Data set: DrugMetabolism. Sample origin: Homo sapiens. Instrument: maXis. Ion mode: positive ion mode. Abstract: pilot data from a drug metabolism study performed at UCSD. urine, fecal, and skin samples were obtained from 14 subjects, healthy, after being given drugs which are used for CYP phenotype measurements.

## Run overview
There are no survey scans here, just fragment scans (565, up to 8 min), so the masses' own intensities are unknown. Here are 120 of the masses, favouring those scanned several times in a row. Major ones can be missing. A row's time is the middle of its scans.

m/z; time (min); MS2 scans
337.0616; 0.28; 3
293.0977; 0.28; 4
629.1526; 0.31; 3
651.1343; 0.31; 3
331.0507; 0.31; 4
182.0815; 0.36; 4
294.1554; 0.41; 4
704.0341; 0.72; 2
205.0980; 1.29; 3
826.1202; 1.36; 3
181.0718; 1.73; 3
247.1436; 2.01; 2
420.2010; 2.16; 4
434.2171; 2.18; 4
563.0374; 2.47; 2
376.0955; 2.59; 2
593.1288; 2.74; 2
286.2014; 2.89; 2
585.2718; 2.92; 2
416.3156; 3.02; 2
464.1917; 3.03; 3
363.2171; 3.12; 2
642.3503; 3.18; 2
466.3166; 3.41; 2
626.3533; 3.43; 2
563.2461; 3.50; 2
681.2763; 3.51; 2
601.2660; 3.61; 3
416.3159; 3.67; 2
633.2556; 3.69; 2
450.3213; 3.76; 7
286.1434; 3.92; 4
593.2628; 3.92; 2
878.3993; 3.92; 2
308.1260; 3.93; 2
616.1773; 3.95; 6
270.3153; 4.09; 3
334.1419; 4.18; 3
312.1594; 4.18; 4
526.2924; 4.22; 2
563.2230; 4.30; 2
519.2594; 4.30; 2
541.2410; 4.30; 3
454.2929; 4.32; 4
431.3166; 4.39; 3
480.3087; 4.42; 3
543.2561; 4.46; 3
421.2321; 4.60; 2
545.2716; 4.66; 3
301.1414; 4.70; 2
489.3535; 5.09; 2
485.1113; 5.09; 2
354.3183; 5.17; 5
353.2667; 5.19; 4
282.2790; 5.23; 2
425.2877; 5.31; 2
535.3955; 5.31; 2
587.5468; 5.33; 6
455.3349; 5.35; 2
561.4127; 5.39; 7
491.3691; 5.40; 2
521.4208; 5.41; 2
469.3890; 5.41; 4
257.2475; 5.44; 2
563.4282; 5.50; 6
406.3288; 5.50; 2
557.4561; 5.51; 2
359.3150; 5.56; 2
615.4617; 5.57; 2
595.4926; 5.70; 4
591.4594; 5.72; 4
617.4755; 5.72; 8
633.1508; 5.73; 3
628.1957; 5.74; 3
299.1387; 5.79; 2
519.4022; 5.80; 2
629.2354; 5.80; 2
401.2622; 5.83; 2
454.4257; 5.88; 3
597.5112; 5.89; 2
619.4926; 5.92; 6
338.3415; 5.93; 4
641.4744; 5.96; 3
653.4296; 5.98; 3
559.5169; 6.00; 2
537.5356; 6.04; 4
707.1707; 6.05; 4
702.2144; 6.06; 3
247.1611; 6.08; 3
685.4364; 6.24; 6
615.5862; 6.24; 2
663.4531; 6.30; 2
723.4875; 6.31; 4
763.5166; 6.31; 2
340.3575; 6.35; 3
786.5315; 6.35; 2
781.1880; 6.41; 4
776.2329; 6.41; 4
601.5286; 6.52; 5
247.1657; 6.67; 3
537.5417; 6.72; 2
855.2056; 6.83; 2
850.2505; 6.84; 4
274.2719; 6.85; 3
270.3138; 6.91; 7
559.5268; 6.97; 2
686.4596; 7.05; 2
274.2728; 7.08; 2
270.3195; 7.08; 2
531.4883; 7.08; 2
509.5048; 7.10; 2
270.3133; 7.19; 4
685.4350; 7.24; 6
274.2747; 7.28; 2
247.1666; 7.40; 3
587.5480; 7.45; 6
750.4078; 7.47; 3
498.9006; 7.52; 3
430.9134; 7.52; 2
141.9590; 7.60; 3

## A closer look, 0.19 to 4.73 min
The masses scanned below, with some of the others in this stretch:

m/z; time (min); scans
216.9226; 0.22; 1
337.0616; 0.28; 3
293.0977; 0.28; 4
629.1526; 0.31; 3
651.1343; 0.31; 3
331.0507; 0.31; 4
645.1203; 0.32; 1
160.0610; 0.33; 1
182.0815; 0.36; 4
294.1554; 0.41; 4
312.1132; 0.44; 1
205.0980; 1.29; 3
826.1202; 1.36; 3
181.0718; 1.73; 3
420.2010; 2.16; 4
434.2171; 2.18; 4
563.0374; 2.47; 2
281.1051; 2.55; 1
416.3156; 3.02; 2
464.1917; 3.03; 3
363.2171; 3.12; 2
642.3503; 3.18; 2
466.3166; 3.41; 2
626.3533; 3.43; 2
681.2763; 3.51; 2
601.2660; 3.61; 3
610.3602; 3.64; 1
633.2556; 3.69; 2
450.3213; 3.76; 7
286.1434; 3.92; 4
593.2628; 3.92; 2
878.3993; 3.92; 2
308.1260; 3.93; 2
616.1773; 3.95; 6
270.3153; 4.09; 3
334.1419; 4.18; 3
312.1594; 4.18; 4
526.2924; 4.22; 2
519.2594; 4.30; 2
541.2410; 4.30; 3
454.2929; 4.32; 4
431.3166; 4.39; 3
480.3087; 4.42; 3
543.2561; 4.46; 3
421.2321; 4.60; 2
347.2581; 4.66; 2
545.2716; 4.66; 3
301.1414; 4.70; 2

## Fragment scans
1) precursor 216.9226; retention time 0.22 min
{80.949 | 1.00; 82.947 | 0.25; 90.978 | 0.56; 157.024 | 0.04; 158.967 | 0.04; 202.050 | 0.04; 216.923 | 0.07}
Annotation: Probably not a sample metabolite as such: salt cluster ion, C2O2ClF3Na3+.

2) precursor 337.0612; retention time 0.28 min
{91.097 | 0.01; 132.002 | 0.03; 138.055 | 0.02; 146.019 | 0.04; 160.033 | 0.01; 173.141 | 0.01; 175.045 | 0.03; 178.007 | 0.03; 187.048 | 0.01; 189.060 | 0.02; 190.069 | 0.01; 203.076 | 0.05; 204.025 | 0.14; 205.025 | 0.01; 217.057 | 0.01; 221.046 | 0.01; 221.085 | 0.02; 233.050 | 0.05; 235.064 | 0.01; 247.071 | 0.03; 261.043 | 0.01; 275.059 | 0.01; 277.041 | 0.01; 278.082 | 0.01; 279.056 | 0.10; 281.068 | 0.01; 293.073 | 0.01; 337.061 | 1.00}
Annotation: Tentative composition C10H9N8O6+. This scan alone may not settle the call.
Assigned peaks:
m/z 337.061 precursor
m/z 293.073 C9H9N8O4+ (loss of CO2)
m/z 279.056 C8H7N8O4+ (loss of C2H2O2)
m/z 277.041 C8H5N8O4+ (loss of C2H4O2)

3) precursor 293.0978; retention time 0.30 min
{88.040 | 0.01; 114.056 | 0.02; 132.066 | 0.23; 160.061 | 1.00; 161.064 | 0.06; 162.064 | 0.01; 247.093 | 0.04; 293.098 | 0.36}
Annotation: [M+H]+, C10H16N2O8, C(CN(CC(=O)O)CC(=O)O)N(CC(=O)O)CC(=O)O, EDTA [level 2].
Assigned peaks:
m/z 293.098 precursor
m/z 247.093 C9H15N2O6+ (loss of CH2O2)
m/z 160.061 C6H10NO4+ from *CCN(CC(=O)O)CC(=O)O
m/z 132.066 C5H10NO3+ (loss of C5H7NO5)
m/z 114.056 C5H8NO2+ (loss of C5H9NO6)
m/z 88.040 C3H6NO2+

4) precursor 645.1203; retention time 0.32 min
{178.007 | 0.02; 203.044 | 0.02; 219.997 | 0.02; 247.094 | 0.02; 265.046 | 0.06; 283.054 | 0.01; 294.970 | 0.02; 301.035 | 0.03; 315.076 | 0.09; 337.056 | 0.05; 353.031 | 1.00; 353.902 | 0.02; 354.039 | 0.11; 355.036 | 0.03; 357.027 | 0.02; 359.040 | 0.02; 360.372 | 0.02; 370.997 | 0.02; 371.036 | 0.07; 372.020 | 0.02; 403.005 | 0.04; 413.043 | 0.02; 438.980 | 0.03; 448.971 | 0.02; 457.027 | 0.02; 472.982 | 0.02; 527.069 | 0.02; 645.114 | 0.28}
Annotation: Ranked ion formulas (unconfirmed): C20H31N4O16P2+, score 0.20.

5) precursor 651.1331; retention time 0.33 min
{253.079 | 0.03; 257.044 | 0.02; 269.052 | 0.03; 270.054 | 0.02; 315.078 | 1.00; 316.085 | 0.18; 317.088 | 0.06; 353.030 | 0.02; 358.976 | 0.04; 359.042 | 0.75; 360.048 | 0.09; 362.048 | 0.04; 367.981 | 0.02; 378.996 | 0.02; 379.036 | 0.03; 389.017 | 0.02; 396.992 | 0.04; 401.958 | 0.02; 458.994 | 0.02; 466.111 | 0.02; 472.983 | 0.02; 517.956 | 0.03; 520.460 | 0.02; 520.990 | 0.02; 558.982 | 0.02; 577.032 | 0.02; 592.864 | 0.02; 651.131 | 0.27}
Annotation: Ranked ion formulas (unconfirmed): C25H32O18P+, score 0.11.

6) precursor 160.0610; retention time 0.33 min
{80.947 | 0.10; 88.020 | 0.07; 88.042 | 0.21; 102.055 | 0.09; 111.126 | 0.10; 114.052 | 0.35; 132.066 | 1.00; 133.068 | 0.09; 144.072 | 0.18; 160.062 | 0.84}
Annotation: Neutral losses: CO to 132.066. By mass alone: 102.055 C4H8NO2+.

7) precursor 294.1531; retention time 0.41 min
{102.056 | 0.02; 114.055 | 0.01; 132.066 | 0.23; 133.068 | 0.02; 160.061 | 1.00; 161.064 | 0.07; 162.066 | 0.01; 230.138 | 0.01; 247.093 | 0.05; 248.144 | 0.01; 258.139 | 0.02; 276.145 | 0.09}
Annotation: Ion C12H24NO7+, likely [M+H]+ of C12H23NO7; structure open. Class: Carboxylic acids and derivatives.
Assigned peaks:
m/z 276.145 C12H22NO6+ (loss of H2O)
m/z 160.061 C6H10NO4+ (loss of C6H14O3)
m/z 132.066 C5H10NO3+ (loss of C7H14O4)

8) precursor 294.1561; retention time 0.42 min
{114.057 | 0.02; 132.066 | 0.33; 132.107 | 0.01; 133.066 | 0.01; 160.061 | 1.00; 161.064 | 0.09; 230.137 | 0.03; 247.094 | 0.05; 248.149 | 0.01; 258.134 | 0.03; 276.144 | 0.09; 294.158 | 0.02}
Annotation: Ion C12H24NO7+, likely [M+H]+ of C12H23NO7; structure open.
Assigned peaks:
m/z 276.144 C12H22NO6+ (loss of H2O)
m/z 160.061 C6H10NO4+ (loss of C6H14O3)
m/z 132.066 C5H10NO3+ (loss of C7H14O4)

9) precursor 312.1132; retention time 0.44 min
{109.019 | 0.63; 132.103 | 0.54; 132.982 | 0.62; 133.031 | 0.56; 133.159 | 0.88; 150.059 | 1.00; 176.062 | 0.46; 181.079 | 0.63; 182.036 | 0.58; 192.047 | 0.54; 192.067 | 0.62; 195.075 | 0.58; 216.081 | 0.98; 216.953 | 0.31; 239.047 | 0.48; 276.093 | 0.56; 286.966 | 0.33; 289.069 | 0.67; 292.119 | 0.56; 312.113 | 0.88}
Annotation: Tentative composition C11H19N3NaO6+. Another ion of the same compound would help confirm this. Some main peaks are unassigned, so the spectrum may be mixed.

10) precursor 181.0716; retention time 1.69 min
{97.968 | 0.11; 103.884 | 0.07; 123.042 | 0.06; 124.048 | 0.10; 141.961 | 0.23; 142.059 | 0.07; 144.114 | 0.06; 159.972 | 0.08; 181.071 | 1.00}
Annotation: Composition C7H9N4O2+; not identified further. This scan alone may not settle the call.

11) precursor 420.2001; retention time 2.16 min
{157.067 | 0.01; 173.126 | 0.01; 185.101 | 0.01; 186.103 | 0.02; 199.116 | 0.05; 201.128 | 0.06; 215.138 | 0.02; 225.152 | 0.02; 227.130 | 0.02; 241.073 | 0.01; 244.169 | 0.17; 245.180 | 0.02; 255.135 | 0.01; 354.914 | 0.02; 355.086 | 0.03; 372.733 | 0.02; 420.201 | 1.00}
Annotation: Ion C22H30NO7+, likely [M+H]+ of C22H29NO7; structure open. This scan alone may not settle the call.
Assigned peaks:
m/z 420.201 precursor
m/z 255.135 C17H19O2+ (loss of C5H11NO5)
m/z 244.169 C16H22NO+ (loss of C6H8O6)
m/z 201.128 C14H17O+
Chance of each structure for C22H29NO7 [M+H]+:
O=C(O)C1OC(Oc2ccc3c(c2)C24CCCCC2C(C3)NCC4)C(O)C(O)C1O: 35%
O=C(O)C1OC(Oc2ccc3c(c2)C24CCNC(CC2)CC4CC3)C(O)C(O)C1O: 9%
not listed: 56%

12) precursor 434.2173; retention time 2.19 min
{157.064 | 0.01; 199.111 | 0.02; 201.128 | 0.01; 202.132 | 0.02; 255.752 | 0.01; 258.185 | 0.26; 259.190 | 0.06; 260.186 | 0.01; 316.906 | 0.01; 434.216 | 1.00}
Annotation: [M+H]+ of C23H31NO7; a weak lead is dextrorphan O-glucuronide, CN1CCC23CCCCC2C1Cc1ccc(OC2OC(C(=O)O)C(O)C(O)C2O)cc13 or something close to it.
Assigned peaks:
m/z 434.216 precursor
m/z 258.185 C17H24NO+ (loss of C6H8O6)
m/z 199.111 C14H15O+

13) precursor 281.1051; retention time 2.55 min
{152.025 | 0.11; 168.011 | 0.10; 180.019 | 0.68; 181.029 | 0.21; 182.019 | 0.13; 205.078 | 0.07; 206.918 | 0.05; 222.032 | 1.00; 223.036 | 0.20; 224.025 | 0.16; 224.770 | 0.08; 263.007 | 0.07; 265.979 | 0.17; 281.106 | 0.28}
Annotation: Composition C14H18ClN2O2+; not identified further.
Assigned peaks:
m/z 281.106 precursor
m/z 222.032 C11H9ClNO2+ (loss of C3H9N)
m/z 205.078 C13H14Cl+ (loss of CH4N2O2)
m/z 180.019 C9H7ClNO+ (loss of C5H11NO)
m/z 152.025 C8H7ClN+ (loss of C6H11NO2)

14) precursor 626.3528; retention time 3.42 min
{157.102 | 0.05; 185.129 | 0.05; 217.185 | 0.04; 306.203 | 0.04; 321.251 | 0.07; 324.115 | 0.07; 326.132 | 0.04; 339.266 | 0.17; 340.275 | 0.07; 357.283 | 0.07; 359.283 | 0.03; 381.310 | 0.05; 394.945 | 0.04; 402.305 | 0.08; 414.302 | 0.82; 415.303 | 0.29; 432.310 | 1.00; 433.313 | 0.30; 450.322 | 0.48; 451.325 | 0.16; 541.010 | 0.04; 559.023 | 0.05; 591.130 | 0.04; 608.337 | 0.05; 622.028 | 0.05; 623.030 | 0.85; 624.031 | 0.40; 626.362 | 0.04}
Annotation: Ion C32H52NO11+, likely [M+H]+ of C32H51NO11; structure open.
Assigned peaks:
m/z 608.337 C32H50NO10+ (loss of H2O)
m/z 450.322 C26H44NO5+ (loss of C6H8O6)
m/z 432.310 C26H42NO4+ (loss of C6H10O7)
m/z 414.302 C26H40NO3+
m/z 381.310 C27H41O+
m/z 339.266 C24H35O+
m/z 157.102 C12H13+
Chance of each structure for C32H51NO11 [M+H]+:
Glycochenodeoxycholic acid 3-glucuronide, CC(CCC(=O)NCC(=O)O)C1CCC2C3C(O)CC4CC(OC5OC(C(=O)O)C(O)C(O)C5O)CCC4(C)C3CCC12C: 23%
CC(CCC(=O)NCC(=O)O)C1CCC2C3CCC4CC(OC5OC(C(=O)O)C(O)C(O)C5O)CCC4(C)C3CC(O)C12C (in silico): 8%
not listed: 69%

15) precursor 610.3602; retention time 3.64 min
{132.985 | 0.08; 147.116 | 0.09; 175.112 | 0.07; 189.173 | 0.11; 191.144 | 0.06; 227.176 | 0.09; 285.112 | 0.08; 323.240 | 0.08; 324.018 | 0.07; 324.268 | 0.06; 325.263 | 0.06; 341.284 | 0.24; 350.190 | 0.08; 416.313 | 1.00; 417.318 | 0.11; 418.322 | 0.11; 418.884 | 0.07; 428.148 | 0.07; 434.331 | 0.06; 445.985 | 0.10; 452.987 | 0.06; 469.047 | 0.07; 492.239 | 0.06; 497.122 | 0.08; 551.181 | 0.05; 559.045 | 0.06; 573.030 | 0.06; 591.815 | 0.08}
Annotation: Tentative composition C32H52NO10+. This scan alone may not settle the call.
Assigned peaks:
m/z 416.313 C26H42NO3+ (loss of C6H10O7)
m/z 341.284 C24H37O+
m/z 324.268 C23H34N+
m/z 323.240 C16H35O6+
m/z 285.112 C17H17O4+
m/z 227.176 C17H23+
m/z 191.144 C13H19O+
m/z 175.112 C12H15O+
m/z 147.116 C11H15+
Chance of each structure for C32H51NO10 [M+H]+:
CC(CCC(=O)NCC(=O)O)C1CCC2C3CCC4CC(OC5OC(C(=O)O)C(O)C(O)C5O)CCC4(C)C3CCC12C: 27%
not listed: 73%

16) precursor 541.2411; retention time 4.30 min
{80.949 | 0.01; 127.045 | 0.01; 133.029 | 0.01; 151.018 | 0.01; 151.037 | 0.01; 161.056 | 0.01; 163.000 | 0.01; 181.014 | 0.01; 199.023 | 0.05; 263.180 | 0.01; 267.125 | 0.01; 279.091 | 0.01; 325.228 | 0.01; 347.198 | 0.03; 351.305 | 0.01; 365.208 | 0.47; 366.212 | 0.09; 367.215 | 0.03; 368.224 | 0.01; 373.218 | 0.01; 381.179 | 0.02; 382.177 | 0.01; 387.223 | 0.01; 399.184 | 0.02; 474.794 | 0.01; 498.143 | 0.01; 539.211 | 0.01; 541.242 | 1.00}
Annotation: Ion C28H38NaO9+, likely [M+Na]+ of C28H38O9; structure open.
Assigned peaks:
m/z 541.242 precursor
m/z 365.208 C22H30NaO3+ (loss of C6H8O6)
m/z 199.023 C8H7O6+

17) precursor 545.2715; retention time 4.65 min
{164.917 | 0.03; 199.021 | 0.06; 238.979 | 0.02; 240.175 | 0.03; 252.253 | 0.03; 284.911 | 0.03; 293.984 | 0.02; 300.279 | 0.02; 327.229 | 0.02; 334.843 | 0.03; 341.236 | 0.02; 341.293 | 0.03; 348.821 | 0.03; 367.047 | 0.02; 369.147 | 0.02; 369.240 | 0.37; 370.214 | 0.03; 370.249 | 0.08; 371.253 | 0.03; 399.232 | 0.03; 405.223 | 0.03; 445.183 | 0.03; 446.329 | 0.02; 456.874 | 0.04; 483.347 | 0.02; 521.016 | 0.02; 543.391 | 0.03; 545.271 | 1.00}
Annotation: Tentative composition C28H42NaO9+.
Assigned peaks:
m/z 545.271 precursor
m/z 445.183 C22H30NaO8+ (loss of C6H12O)
m/z 369.240 C22H34NaO3+ (loss of C6H8O6)
m/z 369.147 C16H26NaO8+ (loss of C12H16O)

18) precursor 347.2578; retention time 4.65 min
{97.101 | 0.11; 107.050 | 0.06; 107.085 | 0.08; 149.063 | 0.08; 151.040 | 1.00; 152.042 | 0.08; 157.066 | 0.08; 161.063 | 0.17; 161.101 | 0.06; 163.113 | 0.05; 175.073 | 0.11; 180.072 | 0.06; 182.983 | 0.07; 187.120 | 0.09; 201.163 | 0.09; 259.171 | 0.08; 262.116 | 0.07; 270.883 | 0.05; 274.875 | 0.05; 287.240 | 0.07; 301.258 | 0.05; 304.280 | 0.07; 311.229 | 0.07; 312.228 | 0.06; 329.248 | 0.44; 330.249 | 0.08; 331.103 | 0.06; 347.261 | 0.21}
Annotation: Ion C22H35O3+, likely [M+H]+ of C22H34O3; structure open. Class: Benzene and substituted derivatives.
Assigned peaks:
m/z 329.248 C22H33O2+ (loss of H2O)
m/z 201.163 C15H21+ (loss of C7H14O3)
m/z 175.073 C11H11O2+ (loss of C11H24O)
m/z 157.066 C11H9O+
m/z 151.040 C8H7O3+ (loss of C14H28)
m/z 107.085 C8H11+
m/z 97.101 C7H13+
Chance of each structure for C22H34O3 [M+H]+:
Ginkgolic acid, CCCCCCC=CCCCCCCCc1cccc(O)c1C(=O)O: 10%
6-((Z)-pentadec-10-en-1-yl)salicylic acid, CCCCC=CCCCCCCCCCc1cccc(O)c1C(=O)O: 4%
6-pentadecenyl salicylic acid, CCCCCCCCCCCCCC=Cc1cccc(O)c1C(=O)O: 4%
not listed: 82%

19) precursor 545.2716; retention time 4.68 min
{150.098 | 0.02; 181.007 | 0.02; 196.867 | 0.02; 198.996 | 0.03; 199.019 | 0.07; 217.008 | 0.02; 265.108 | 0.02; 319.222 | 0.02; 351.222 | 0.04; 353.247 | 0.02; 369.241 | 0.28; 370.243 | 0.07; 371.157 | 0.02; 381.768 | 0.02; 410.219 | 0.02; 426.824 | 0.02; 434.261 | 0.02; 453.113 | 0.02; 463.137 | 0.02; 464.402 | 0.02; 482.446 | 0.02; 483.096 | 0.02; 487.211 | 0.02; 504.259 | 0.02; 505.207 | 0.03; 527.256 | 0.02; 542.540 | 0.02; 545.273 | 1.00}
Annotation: Tentative composition C28H42NaO9+.
Assigned peaks:
m/z 545.273 precursor
m/z 527.256 C28H40NaO8+ (loss of H2O)
m/z 353.247 C24H33O2+ (loss of C4H9NaO7)
m/z 265.108 C14H17O5+
m/z 217.008 C9H6NaO5+
m/z 199.019 C6H8NaO6+

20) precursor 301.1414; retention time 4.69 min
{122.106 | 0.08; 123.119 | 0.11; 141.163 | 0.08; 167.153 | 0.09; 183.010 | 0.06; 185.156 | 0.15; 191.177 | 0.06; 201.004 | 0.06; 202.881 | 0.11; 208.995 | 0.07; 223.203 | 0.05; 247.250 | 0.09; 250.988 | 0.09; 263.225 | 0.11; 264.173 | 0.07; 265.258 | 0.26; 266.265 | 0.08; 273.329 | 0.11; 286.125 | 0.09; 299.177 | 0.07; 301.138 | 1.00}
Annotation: Tentative composition C16H22NaO4+. This scan alone may not settle the call.

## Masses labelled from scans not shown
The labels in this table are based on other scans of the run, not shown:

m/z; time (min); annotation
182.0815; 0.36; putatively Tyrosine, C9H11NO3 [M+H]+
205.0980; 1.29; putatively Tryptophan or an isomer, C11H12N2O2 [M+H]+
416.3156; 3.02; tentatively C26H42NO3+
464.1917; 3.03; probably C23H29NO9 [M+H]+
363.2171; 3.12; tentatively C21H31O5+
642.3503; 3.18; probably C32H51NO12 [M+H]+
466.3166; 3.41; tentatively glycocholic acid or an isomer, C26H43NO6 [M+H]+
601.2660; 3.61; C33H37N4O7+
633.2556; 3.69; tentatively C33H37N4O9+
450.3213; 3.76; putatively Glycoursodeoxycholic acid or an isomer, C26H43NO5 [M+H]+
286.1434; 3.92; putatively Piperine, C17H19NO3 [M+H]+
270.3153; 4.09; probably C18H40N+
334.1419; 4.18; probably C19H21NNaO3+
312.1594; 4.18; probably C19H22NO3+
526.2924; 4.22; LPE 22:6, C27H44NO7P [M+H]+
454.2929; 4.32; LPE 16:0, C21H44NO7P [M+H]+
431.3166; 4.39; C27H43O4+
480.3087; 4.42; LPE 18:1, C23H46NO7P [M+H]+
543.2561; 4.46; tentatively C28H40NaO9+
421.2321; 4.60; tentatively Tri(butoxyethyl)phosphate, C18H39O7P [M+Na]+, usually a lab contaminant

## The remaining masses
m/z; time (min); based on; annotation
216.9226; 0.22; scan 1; probably a salt cluster ion
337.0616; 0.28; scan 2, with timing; tentatively C10H9N8O6+, though it may just be [M+2Na-H]+ of the molecule that gives 293.0977 (putatively EDTA), usually a lab contaminant
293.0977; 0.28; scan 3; putatively EDTA, C10H16N2O8 [M+H]+, usually a lab contaminant
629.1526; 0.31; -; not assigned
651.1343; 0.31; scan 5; not assigned
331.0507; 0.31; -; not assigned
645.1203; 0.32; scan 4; not assigned
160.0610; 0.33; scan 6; not assigned
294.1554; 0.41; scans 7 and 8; probably C12H23NO7 [M+H]+
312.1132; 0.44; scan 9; tentatively C11H19N3NaO6+ (the spectrum may be mixed)
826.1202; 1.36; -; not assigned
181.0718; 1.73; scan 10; probably C7H9N4O2+
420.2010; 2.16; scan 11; probably C22H29NO7 [M+H]+
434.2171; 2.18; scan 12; tentatively dextrorphan O-glucuronide or an isomer, C23H31NO7 [M+H]+
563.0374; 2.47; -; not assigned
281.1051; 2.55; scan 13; C14H18ClN2O2+
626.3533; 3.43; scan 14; probably C32H51NO11 [M+H]+
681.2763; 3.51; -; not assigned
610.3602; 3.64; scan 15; tentatively C32H52NO10+
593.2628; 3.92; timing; probably [2M+Na]+ of the molecule that gives 286.1434 (putatively Piperine)
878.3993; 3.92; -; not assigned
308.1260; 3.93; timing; probably [M+Na]+ of the molecule that gives 286.1434 (putatively Piperine)
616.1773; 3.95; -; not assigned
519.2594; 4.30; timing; probably [M+H]+ of the molecule that gives 541.2410 (C28H38O9)
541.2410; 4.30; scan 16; probably C28H38O9 [M+Na]+
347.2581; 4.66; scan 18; probably C22H34O3 [M+H]+
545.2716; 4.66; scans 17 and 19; tentatively C28H42NaO9+
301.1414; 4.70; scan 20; tentatively C16H22NaO4+

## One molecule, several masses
- At 3.92 min, 3 masses probably come from one molecule, putatively Piperine (C17H19NO3): 286.1434 [M+H]+, 308.1260 [M+Na]+ and 593.2628 [2M+Na]+.
- At 4.30 min, 2 masses probably come from one molecule, C28H38O9: 541.2410 [M+Na]+ and 519.2594 [M+H]+.